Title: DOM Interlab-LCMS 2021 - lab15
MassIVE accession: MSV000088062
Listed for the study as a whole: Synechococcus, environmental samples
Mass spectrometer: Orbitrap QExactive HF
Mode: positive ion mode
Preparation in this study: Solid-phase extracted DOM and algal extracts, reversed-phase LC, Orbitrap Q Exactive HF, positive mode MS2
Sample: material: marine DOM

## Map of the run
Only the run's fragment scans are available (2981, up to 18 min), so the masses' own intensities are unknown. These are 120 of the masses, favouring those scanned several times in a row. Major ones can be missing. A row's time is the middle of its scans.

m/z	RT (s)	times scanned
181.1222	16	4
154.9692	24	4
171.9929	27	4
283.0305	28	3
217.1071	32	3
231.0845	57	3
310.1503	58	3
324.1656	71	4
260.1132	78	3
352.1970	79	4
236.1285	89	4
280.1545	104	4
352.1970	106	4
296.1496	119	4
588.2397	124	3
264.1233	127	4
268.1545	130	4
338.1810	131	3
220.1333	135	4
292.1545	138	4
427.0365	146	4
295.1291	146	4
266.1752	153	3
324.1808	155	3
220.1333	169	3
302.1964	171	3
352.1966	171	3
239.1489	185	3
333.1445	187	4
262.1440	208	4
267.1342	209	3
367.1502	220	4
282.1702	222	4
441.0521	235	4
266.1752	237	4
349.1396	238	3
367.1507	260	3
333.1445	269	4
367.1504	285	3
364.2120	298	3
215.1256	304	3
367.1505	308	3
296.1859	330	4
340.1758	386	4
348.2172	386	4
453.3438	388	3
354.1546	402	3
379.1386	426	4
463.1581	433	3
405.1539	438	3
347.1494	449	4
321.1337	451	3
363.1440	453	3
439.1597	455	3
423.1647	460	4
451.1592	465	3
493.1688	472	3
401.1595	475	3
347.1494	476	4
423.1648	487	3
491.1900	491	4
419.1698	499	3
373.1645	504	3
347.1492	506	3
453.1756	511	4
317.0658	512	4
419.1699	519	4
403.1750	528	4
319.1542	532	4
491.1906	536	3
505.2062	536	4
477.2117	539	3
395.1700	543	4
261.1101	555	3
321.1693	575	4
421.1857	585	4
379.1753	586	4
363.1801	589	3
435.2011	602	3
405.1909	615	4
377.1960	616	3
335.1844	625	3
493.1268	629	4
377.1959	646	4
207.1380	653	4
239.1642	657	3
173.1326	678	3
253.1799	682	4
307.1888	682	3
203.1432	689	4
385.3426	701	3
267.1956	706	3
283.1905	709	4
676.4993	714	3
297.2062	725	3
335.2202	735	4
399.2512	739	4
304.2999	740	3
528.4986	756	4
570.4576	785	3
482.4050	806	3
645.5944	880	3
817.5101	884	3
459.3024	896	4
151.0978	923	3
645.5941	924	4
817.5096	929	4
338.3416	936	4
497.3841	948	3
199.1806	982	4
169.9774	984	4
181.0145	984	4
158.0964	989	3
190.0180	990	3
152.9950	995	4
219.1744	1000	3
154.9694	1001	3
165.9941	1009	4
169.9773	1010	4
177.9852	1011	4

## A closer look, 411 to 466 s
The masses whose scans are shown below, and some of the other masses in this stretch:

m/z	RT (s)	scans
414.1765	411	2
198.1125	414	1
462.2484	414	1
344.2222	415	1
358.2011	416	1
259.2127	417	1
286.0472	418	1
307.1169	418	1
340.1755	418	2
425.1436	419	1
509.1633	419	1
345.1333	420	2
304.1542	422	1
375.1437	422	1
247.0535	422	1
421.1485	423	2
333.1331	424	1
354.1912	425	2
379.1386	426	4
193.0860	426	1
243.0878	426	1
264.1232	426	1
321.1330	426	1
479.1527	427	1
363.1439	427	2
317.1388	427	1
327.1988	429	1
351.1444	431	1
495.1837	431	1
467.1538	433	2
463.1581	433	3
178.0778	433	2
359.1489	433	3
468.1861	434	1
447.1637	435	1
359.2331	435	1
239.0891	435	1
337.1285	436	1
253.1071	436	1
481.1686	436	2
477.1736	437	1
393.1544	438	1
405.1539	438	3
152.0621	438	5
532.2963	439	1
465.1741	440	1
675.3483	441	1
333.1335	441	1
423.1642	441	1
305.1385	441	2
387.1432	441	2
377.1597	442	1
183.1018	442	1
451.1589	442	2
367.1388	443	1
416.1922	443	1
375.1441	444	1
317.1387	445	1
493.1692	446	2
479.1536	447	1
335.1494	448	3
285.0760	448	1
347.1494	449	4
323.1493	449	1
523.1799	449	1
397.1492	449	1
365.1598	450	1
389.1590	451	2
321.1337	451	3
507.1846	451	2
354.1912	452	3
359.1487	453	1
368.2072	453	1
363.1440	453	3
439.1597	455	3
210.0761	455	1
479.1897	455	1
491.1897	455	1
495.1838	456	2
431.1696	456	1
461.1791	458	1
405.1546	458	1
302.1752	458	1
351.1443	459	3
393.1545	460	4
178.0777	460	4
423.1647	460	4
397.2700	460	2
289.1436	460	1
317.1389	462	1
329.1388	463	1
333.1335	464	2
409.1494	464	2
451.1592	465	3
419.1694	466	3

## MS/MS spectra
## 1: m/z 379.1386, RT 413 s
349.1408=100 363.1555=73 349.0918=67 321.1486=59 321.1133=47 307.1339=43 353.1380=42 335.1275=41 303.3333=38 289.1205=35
Ion formula C19H23O8+; adduct and structure open. This scan alone may not settle the call. Some main peaks are unassigned, so the spectrum may be mixed.

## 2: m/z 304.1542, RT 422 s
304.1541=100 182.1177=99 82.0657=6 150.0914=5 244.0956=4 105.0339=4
Putatively Cocaine (C17H21NO4, [M+H]+): COC(=O)C1C(OC(=O)c2ccccc2)CC2CCC1N2C.
Annotated peaks:
- 82.0657 = C5H8N+
- 105.0339 = C7H5O+ benzoyl
- 150.0914 = C9H12NO+
- 182.1177 = C10H16NO2+
- 304.1541 = C17H22NO4+ precursor

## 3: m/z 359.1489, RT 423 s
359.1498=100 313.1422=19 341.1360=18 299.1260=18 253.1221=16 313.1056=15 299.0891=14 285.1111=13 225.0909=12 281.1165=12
Ion formula C20H23O6+; adduct and structure open. This scan alone may not settle the call.

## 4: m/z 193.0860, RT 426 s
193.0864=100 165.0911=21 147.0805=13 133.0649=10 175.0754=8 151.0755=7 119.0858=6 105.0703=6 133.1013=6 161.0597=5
Ion formula C11H13O3+; adduct and structure open.
Annotated peaks:
- 105.0703 = C8H9+ (loss of C3H4O3)
- 119.0858 = C9H11+ (loss of C2H2O3)
- 133.0649 = C9H9O+ (loss of C2H4O2)
- 147.0805 = C10H11O+ (loss of CH2O2)
- 151.0755 = C9H11O2+ (loss of C2H2O)
- 161.0597 = C10H9O2+ (loss of CH4O)
- 165.0911 = C10H13O2+ (loss of CO)
- 175.0754 = C11H11O2+ (loss of H2O)
- 193.0864 = C11H13O3+ precursor

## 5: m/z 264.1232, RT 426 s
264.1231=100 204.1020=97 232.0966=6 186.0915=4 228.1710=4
Ion formula C14H18NO4+; adduct and structure open.
Annotated peaks:
- 186.0915 = C12H12NO+ (loss of C2H6O3)
- 204.1020 = C12H14NO2+ (loss of C2H4O2)
- 232.0966 = C13H14NO3+ (loss of CH4O)
- 264.1231 = C14H18NO4+ precursor

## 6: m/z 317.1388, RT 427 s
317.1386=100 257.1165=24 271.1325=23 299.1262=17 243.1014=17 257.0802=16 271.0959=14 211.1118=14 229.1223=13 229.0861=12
Ion formula C18H21O5+; adduct and structure open.
Annotated peaks:
- 211.1118 = C15H15O+
- 229.0861 = C14H13O3+ (loss of C4H8O2)
- 229.1223 = C15H17O2+ (loss of C3H4O3)
- 243.1014 = C15H15O3+ (loss of C3H6O2)
- 317.1386 = C18H21O5+ precursor

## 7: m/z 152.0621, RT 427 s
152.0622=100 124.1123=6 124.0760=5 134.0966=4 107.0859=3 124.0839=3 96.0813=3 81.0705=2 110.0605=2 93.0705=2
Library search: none. No confident formula.

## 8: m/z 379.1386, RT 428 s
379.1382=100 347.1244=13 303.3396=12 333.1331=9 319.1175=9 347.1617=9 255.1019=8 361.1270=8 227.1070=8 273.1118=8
Ion formula C19H23O8+; adduct and structure open.
Annotated peaks:
- 227.1070 = C15H15O2+
- 255.1019 = C16H15O3+
- 319.1175 = C17H19O6+ (loss of C2H4O2)
- 333.1331 = C18H21O6+ (loss of CH2O2)
- 379.1382 = C19H23O8+ precursor

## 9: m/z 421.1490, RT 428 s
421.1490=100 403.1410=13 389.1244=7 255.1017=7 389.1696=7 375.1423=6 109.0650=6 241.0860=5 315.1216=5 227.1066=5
Ion formula C21H25O9+; adduct and structure open.
Annotated peaks:
- 109.0650 = C7H9O+
- 227.1066 = C15H15O2+
- 241.0860 = C15H13O3+
- 255.1017 = C16H15O3+
- 389.1244 = C20H21O8+ (loss of CH4O)
- 403.1410 = C21H23O8+ (loss of H2O)
- 421.1490 = C21H25O9+ precursor

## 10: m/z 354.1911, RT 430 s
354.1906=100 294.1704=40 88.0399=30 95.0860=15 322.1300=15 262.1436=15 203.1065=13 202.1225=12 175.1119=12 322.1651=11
Ion C18H28NO6+, likely [M+H]+ of C18H27NO6; structure open.
Chance of each structure for C18H27NO6 [M+H]+:
- COC(=O)CC1C(C(C)=CC=CC(C)C(=O)OC)CNC1C(=O)OC (in silico) 12%
- not listed 88%
Annotated peaks:
- 88.0399 = C3H6NO2+
- 95.0860 = C7H11+
- 175.1119 = C12H15O+
- 202.1225 = C13H16NO+
- 203.1065 = C13H15O2+
- 262.1436 = C15H20NO3+ (loss of C3H8O3)
- 294.1704 = C16H24NO4+ (loss of C2H4O2)
- 322.1651 = C17H24NO5+ (loss of CH4O)
- 354.1906 = C18H28NO6+ precursor

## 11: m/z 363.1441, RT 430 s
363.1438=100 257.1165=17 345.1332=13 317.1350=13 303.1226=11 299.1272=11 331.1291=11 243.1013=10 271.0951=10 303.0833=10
Ion formula C19H23O7+; adduct and structure open. This scan alone may not settle the call.

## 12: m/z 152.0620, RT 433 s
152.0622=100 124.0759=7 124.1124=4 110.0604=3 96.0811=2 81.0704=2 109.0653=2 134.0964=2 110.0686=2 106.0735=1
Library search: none. No confident formula.

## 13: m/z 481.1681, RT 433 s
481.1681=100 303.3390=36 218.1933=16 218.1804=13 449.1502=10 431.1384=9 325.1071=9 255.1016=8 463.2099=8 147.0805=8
Ion formula probably C21H30NaO11+. This ion alone may not settle the call.

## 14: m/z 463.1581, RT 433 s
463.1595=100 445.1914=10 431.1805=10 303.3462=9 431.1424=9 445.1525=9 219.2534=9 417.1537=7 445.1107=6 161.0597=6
Ion formula probably C21H28NaO10+.
Annotated peaks:
- 161.0597 = C10H9O2+
- 417.1537 = C20H26NaO8+ (loss of CH2O2)
- 463.1595 = C21H28NaO10+ precursor

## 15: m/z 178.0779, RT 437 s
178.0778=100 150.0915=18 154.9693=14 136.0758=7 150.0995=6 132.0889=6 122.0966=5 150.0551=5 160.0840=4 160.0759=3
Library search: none. No confident formula.

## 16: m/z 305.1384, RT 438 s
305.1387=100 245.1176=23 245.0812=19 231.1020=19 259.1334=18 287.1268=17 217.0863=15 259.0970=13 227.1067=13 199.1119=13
Ion formula C17H21O5+; adduct and structure open.
Annotated peaks:
- 199.1119 = C14H15O+
- 217.0863 = C13H13O3+ (loss of C4H8O2)
- 227.1067 = C15H15O2+ (loss of C2H6O3)
- 231.1020 = C14H15O3+ (loss of C3H6O2)
- 245.0812 = C14H13O4+ (loss of C3H8O)
- 245.1176 = C15H17O3+ (loss of C2H4O2)
- 259.0970 = C15H15O4+ (loss of C2H6O)
- 259.1334 = C16H19O3+ (loss of CH2O2)
- 305.1387 = C17H21O5+ precursor

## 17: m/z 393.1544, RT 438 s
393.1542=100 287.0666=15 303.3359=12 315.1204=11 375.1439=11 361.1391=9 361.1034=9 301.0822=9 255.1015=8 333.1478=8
Ion formula C20H25O8+; adduct and structure open.
Annotated peaks:
- 255.1015 = C16H15O3+
- 375.1439 = C20H23O7+ (loss of H2O)
- 393.1542 = C20H25O8+ precursor

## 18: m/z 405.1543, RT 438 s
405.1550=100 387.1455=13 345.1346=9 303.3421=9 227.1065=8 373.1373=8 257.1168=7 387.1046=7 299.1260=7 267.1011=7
Ion C21H25O8+, likely [M+H]+ of C21H24O8; structure open.
Annotated peaks:
- 227.1065 = C15H15O2+
- 345.1346 = C19H21O6+ (loss of C2H4O2)
- 387.1455 = C21H23O7+ (loss of H2O)
- 405.1550 = C21H25O8+ precursor

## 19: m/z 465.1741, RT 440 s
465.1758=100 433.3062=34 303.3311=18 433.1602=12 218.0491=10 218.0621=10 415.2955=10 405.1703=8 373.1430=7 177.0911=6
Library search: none. No confident formula.

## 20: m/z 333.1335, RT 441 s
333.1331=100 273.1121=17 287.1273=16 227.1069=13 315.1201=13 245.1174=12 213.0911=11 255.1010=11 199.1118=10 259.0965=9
Ion formula C18H21O6+; adduct and structure open.
Annotated peaks:
- 199.1118 = C14H15O+
- 213.0911 = C14H13O2+
- 227.1069 = C15H15O2+
- 245.1174 = C15H17O3+ (loss of C3H4O3)
- 259.0965 = C15H15O4+ (loss of C3H6O2)
- 273.1121 = C16H17O4+ (loss of C2H4O2)
- 333.1331 = C18H21O6+ precursor

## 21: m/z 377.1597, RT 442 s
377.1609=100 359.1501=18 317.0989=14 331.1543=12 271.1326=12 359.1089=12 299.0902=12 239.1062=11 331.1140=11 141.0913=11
Ion formula C20H25O7+; adduct and structure open.
Annotated peaks:
- 141.0913 = C8H13O2+
- 271.1326 = C17H19O3+
- 331.1543 = C19H23O5+ (loss of CH2O2)
- 359.1501 = C20H23O6+ (loss of H2O)
- 377.1609 = C20H25O7+ precursor

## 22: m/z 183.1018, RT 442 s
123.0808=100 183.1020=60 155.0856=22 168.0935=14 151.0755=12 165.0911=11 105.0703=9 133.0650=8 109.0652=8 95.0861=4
Ion formula C10H15O3+; adduct and structure open.
Annotated peaks:
- 95.0861 = C7H11+ (loss of C3H4O3)
- 105.0703 = C8H9+ (loss of C2H6O3)
- 109.0652 = C7H9O+ (loss of C3H6O2)
- 123.0808 = C8H11O+ (loss of C2H4O2)
- 133.0650 = C9H9O+
- 151.0755 = C9H11O2+ (loss of CH4O)
- 165.0911 = C10H13O2+ (loss of H2O)
- 183.1020 = C10H15O3+ precursor

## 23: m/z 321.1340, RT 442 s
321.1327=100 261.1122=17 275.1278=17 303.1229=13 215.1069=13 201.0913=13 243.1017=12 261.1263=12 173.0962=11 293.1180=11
Ion C17H21O6+, likely [M+H]+ of C17H20O6; structure open.
Annotated peaks:
- 173.0962 = C12H13O+
- 201.0913 = C13H13O2+
- 215.1069 = C14H15O2+
- 243.1017 = C15H15O3+ (loss of C2H6O3)
- 261.1122 = C15H17O4+ (loss of C2H4O2)
- 275.1278 = C16H19O4+ (loss of CH2O2)
- 303.1229 = C17H19O5+ (loss of H2O)
- 321.1327 = C17H21O6+ precursor

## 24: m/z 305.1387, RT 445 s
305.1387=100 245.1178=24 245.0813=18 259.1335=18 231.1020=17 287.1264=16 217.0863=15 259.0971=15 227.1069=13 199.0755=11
Ion formula C17H21O5+; adduct and structure open.
Annotated peaks:
- 199.0755 = C13H11O2+
- 217.0863 = C13H13O3+ (loss of C4H8O2)
- 227.1069 = C15H15O2+ (loss of C2H6O3)
- 231.1020 = C14H15O3+ (loss of C3H6O2)
- 245.0813 = C14H13O4+ (loss of C3H8O)
- 245.1178 = C15H17O3+ (loss of C2H4O2)
- 259.0971 = C15H15O4+ (loss of C2H6O)
- 259.1335 = C16H19O3+ (loss of CH2O2)
- 305.1387 = C17H21O5+ precursor

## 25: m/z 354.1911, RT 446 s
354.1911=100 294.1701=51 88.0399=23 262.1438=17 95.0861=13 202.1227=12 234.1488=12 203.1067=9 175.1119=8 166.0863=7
Ion C18H28NO6+, likely [M+H]+ of C18H27NO6; structure open.
Chance of each structure for C18H27NO6 [M+H]+:
- COC(=O)CC1C(C(C)=CC=CC(C)C(=O)OC)CNC1C(=O)OC (in silico) 14%
- not listed 86%
Annotated peaks:
- 88.0399 = C3H6NO2+
- 95.0861 = C7H11+
- 166.0863 = C9H12NO2+
- 175.1119 = C12H15O+
- 202.1227 = C13H16NO+
- 203.1067 = C13H15O2+
- 234.1488 = C14H20NO2+
- 262.1438 = C15H20NO3+ (loss of C3H8O3)
- 294.1701 = C16H24NO4+ (loss of C2H4O2)
- 354.1911 = C18H28NO6+ precursor

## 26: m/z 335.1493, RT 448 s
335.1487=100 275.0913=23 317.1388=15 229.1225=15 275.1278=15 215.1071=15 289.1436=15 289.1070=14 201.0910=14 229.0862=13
Ion formula C18H23O6+; adduct and structure open.
Annotated peaks:
- 201.0910 = C13H13O2+
- 215.1071 = C14H15O2+
- 229.0862 = C14H13O3+
- 229.1225 = C15H17O2+
- 275.0913 = C15H15O5+ (loss of C3H8O)
- 275.1278 = C16H19O4+ (loss of C2H4O2)
- 289.1070 = C16H17O5+ (loss of C2H6O)
- 289.1436 = C17H21O4+ (loss of CH2O2)
- 317.1388 = C18H21O5+ (loss of H2O)
- 335.1487 = C18H23O6+ precursor

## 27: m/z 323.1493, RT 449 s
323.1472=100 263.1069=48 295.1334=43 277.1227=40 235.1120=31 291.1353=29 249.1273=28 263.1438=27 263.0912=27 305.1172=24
Ion formula probably C17H23O6+. This ion alone may not settle the call.

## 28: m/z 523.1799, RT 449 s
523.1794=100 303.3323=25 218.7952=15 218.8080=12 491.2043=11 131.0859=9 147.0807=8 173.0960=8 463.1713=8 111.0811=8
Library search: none. No confident formula. By mass alone: 131.0859 C10H11+, 111.0811 C7H11O+.

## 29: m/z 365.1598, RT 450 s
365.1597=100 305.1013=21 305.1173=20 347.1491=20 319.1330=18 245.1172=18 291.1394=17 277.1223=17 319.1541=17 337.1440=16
Ion C19H25O7+, likely [M+H]+ of C19H24O7; structure open.
Annotated peaks:
- 245.1172 = C15H17O3+
- 319.1541 = C18H23O5+ (loss of CH2O2)
- 347.1491 = C19H23O6+ (loss of H2O)
- 365.1597 = C19H25O7+ precursor

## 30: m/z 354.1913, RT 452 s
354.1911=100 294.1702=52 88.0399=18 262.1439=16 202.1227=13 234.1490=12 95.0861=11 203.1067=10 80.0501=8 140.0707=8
Ion C18H28NO6+, likely [M+H]+ of C18H27NO6; structure open.
Chance of each structure for C18H27NO6 [M+H]+:
- COC(=O)CC1C(C(C)=CC=CC(C)C(=O)OC)CNC1C(=O)OC (in silico) 14%
- not listed 86%
Annotated peaks:
- 80.0501 = C5H6N+
- 88.0399 = C3H6NO2+
- 95.0861 = C7H11+
- 140.0707 = C7H10NO2+
- 202.1227 = C13H16NO+
- 203.1067 = C13H15O2+
- 234.1490 = C14H20NO2+
- 262.1439 = C15H20NO3+ (loss of C3H8O3)
- 294.1702 = C16H24NO4+ (loss of C2H4O2)
- 354.1911 = C18H28NO6+ precursor

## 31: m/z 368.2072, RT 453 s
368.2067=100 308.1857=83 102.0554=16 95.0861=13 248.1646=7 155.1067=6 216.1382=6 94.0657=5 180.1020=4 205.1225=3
Ion C19H30NO6+, likely [M+H]+ of C19H29NO6; structure open.
Annotated peaks:
- 94.0657 = C6H8N+
- 95.0861 = C7H11+
- 102.0554 = C4H8NO2+
- 155.1067 = C9H15O2+
- 180.1020 = C10H14NO2+
- 216.1382 = C14H18NO+
- 248.1646 = C15H22NO2+
- 308.1857 = C17H26NO4+ (loss of C2H4O2)
- 368.2067 = C19H30NO6+ precursor

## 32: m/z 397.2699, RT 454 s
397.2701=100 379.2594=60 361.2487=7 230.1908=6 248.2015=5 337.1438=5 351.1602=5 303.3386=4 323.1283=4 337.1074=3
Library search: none. Ranked ion formulas (unconfirmed): C21H37N2O5+, score 0.89. Top candidate: [M+H]+ of C21H36N2O5. Under C21H37N2O5+: assigned product ions: 379.2594 C21H35N2O4+, 361.2487 C21H33N2O3+, 248.2015 C16H26NO+, 230.1908 C16H24N+. Mass differences fit H2O to 379.2594.

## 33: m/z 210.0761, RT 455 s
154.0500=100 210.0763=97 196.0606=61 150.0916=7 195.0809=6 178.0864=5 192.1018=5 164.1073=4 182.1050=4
Ion formula C10H12NO4+; adduct and structure open.
Annotated peaks:
- 154.0500 = C7H8NO3+ (loss of C3H4O)
- 196.0606 = C9H10NO4+ (loss of CH2)
- 210.0763 = C10H12NO4+ precursor

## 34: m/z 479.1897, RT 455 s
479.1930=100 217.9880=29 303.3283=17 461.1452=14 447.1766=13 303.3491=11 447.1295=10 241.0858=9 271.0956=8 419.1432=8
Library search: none. No confident formula.

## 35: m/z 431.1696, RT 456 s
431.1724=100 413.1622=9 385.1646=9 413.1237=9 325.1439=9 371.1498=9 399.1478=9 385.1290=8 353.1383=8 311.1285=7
Ion formula C23H27O8+; adduct and structure open.
Annotated peaks:
- 311.1285 = C19H19O4+
- 325.1439 = C20H21O4+
- 353.1383 = C21H21O5+ (loss of C2H6O3)
- 371.1498 = C21H23O6+ (loss of C2H4O2)
- 385.1290 = C21H21O7+ (loss of C2H6O)
- 385.1646 = C22H25O6+ (loss of CH2O2)
- 413.1622 = C23H25O7+ (loss of H2O)
- 431.1724 = C23H27O8+ precursor

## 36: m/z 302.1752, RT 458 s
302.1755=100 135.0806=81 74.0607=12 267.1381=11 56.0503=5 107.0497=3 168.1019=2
[M+H]+ of C18H23NO3; best candidate, uncertain: 4-[2-[4-(3-amino-2-hydroxypropoxy)phenyl]propan-2-yl]phenol, CC(C)(c1ccc(O)cc1)c1ccc(OCC(O)CN)cc1.
Chance of each structure:
- 4-[2-[4-(3-amino-2-hydroxypropoxy)phenyl]propan-2-yl]phenol, CC(C)(c1ccc(O)cc1)c1ccc(OCC(O)CN)cc1 as [M+H]+ 60%
- 4-[2-[4-(oxiran-2-ylmethoxy)phenyl]propan-2-yl]phenol, CC(C)(c1ccc(O)cc1)c1ccc(OCC2CO2)cc1 as [M+NH4]+ 3%
- not listed 37%
Annotated peaks:
- 56.0503 = C3H6N+
- 74.0607 = C3H8NO+
- 135.0806 = C9H11O+
- 267.1381 = C18H19O2+ (loss of H2O + NH3)
- 302.1755 = C18H24NO3+ precursor

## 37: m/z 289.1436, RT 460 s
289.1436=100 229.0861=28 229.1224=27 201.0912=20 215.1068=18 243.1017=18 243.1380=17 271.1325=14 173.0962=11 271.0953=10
Ion formula C17H21O4+; adduct and structure open.
Annotated peaks:
- 173.0962 = C12H13O+
- 201.0912 = C13H13O2+ (loss of C4H8O2)
- 215.1068 = C14H15O2+ (loss of C3H6O2)
- 229.0861 = C14H13O3+ (loss of C3H8O)
- 229.1224 = C15H17O2+ (loss of C2H4O2)
- 243.1017 = C15H15O3+ (loss of C2H6O)
- 243.1380 = C16H19O2+ (loss of CH2O2)
- 289.1436 = C17H21O4+ precursor

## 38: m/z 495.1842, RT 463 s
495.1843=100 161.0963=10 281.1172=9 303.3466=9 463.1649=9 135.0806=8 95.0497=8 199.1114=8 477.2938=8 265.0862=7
Ion formula probably C22H32NaO11+. This ion alone may not settle the call.
Annotated peaks:
- 95.0497 = C6H7O+
- 135.0806 = C9H11O+
- 161.0963 = C11H13O+
- 265.0862 = C17H13O3+
- 281.1172 = C16H18NaO3+
- 495.1843 = C22H32NaO11+ precursor

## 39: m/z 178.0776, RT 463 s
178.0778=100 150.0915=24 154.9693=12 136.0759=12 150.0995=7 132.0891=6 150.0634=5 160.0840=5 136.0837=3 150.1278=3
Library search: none. No confident formula.

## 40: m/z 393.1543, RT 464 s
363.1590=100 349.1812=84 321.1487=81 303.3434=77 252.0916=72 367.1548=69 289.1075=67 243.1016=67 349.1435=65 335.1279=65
Ion formula probably C20H25O8+. This scan alone may not settle the call.

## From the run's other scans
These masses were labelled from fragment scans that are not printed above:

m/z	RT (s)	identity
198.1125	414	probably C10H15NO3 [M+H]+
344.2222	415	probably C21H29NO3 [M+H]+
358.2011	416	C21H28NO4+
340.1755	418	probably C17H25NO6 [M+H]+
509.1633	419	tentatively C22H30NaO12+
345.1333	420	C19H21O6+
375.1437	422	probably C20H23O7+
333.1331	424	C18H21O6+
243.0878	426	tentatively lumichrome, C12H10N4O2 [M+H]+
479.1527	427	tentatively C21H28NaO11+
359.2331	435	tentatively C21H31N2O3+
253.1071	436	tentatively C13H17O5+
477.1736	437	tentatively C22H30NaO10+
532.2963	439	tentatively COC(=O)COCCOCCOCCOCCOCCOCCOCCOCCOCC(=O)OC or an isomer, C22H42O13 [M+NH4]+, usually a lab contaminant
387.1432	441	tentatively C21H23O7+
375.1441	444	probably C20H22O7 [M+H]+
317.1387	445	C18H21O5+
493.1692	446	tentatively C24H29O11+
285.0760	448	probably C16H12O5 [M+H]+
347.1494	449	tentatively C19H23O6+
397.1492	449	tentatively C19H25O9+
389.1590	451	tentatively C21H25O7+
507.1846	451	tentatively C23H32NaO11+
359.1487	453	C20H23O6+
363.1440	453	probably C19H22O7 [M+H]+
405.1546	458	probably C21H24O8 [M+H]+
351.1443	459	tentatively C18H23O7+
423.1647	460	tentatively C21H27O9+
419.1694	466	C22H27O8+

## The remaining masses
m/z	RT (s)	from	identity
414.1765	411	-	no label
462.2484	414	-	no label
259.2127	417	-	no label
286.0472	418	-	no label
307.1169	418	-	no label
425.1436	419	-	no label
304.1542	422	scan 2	putatively Cocaine, C17H21NO4 [M+H]+
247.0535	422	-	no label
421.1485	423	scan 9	C21H25O9+
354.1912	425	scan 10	probably C18H27NO6 [M+H]+
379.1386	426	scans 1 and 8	probably C19H23O8+ (the spectrum may be mixed)
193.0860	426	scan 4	C11H13O3+
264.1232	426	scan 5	C14H18NO4+
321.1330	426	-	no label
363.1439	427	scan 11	probably C19H23O7+
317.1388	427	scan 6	C18H21O5+
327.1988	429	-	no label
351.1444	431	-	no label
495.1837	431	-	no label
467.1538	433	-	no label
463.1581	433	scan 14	tentatively C21H28NaO10+
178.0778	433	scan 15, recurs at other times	no label (perhaps background, or a peak's tail)
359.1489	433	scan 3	probably C20H23O6+
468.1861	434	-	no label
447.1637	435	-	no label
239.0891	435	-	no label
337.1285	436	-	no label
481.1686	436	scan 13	tentatively C21H30NaO11+
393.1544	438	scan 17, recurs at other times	C20H25O8+ (perhaps background, or a peak's tail)
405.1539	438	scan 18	probably C21H24O8 [M+H]+
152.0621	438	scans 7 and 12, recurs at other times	no label (perhaps background, or a peak's tail)
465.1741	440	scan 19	no label
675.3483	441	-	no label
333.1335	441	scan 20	C18H21O6+
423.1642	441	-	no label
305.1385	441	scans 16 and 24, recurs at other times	C17H21O5+ (perhaps background, or a peak's tail)
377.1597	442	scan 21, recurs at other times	C20H25O7+ (perhaps background, or a peak's tail)
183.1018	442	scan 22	C10H15O3+
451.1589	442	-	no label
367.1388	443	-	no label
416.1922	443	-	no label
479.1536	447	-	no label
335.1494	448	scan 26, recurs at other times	C18H23O6+ (perhaps background, or a peak's tail)
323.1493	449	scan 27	tentatively C17H23O6+
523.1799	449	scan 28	no label
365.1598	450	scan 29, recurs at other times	probably C19H24O7 [M+H]+ (perhaps background, or a peak's tail)
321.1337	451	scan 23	probably C17H20O6 [M+H]+
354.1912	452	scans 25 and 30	probably C18H27NO6 [M+H]+
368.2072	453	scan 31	probably C19H29NO6 [M+H]+
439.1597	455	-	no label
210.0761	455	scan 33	C10H12NO4+
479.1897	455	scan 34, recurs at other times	no label (perhaps background, or a peak's tail)
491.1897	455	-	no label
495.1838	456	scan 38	tentatively C22H32NaO11+
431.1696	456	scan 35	C23H27O8+
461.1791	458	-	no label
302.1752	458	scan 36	tentatively 4-[2-[4-(3-amino-2-hydroxypropoxy)phenyl]propan-2-yl]phenol, C18H23NO3 [M+H]+, usually a lab contaminant
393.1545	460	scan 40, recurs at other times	tentatively C20H25O8+ (perhaps background, or a peak's tail)
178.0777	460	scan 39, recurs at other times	no label (perhaps background, or a peak's tail)
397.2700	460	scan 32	no label
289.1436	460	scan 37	C17H21O4+
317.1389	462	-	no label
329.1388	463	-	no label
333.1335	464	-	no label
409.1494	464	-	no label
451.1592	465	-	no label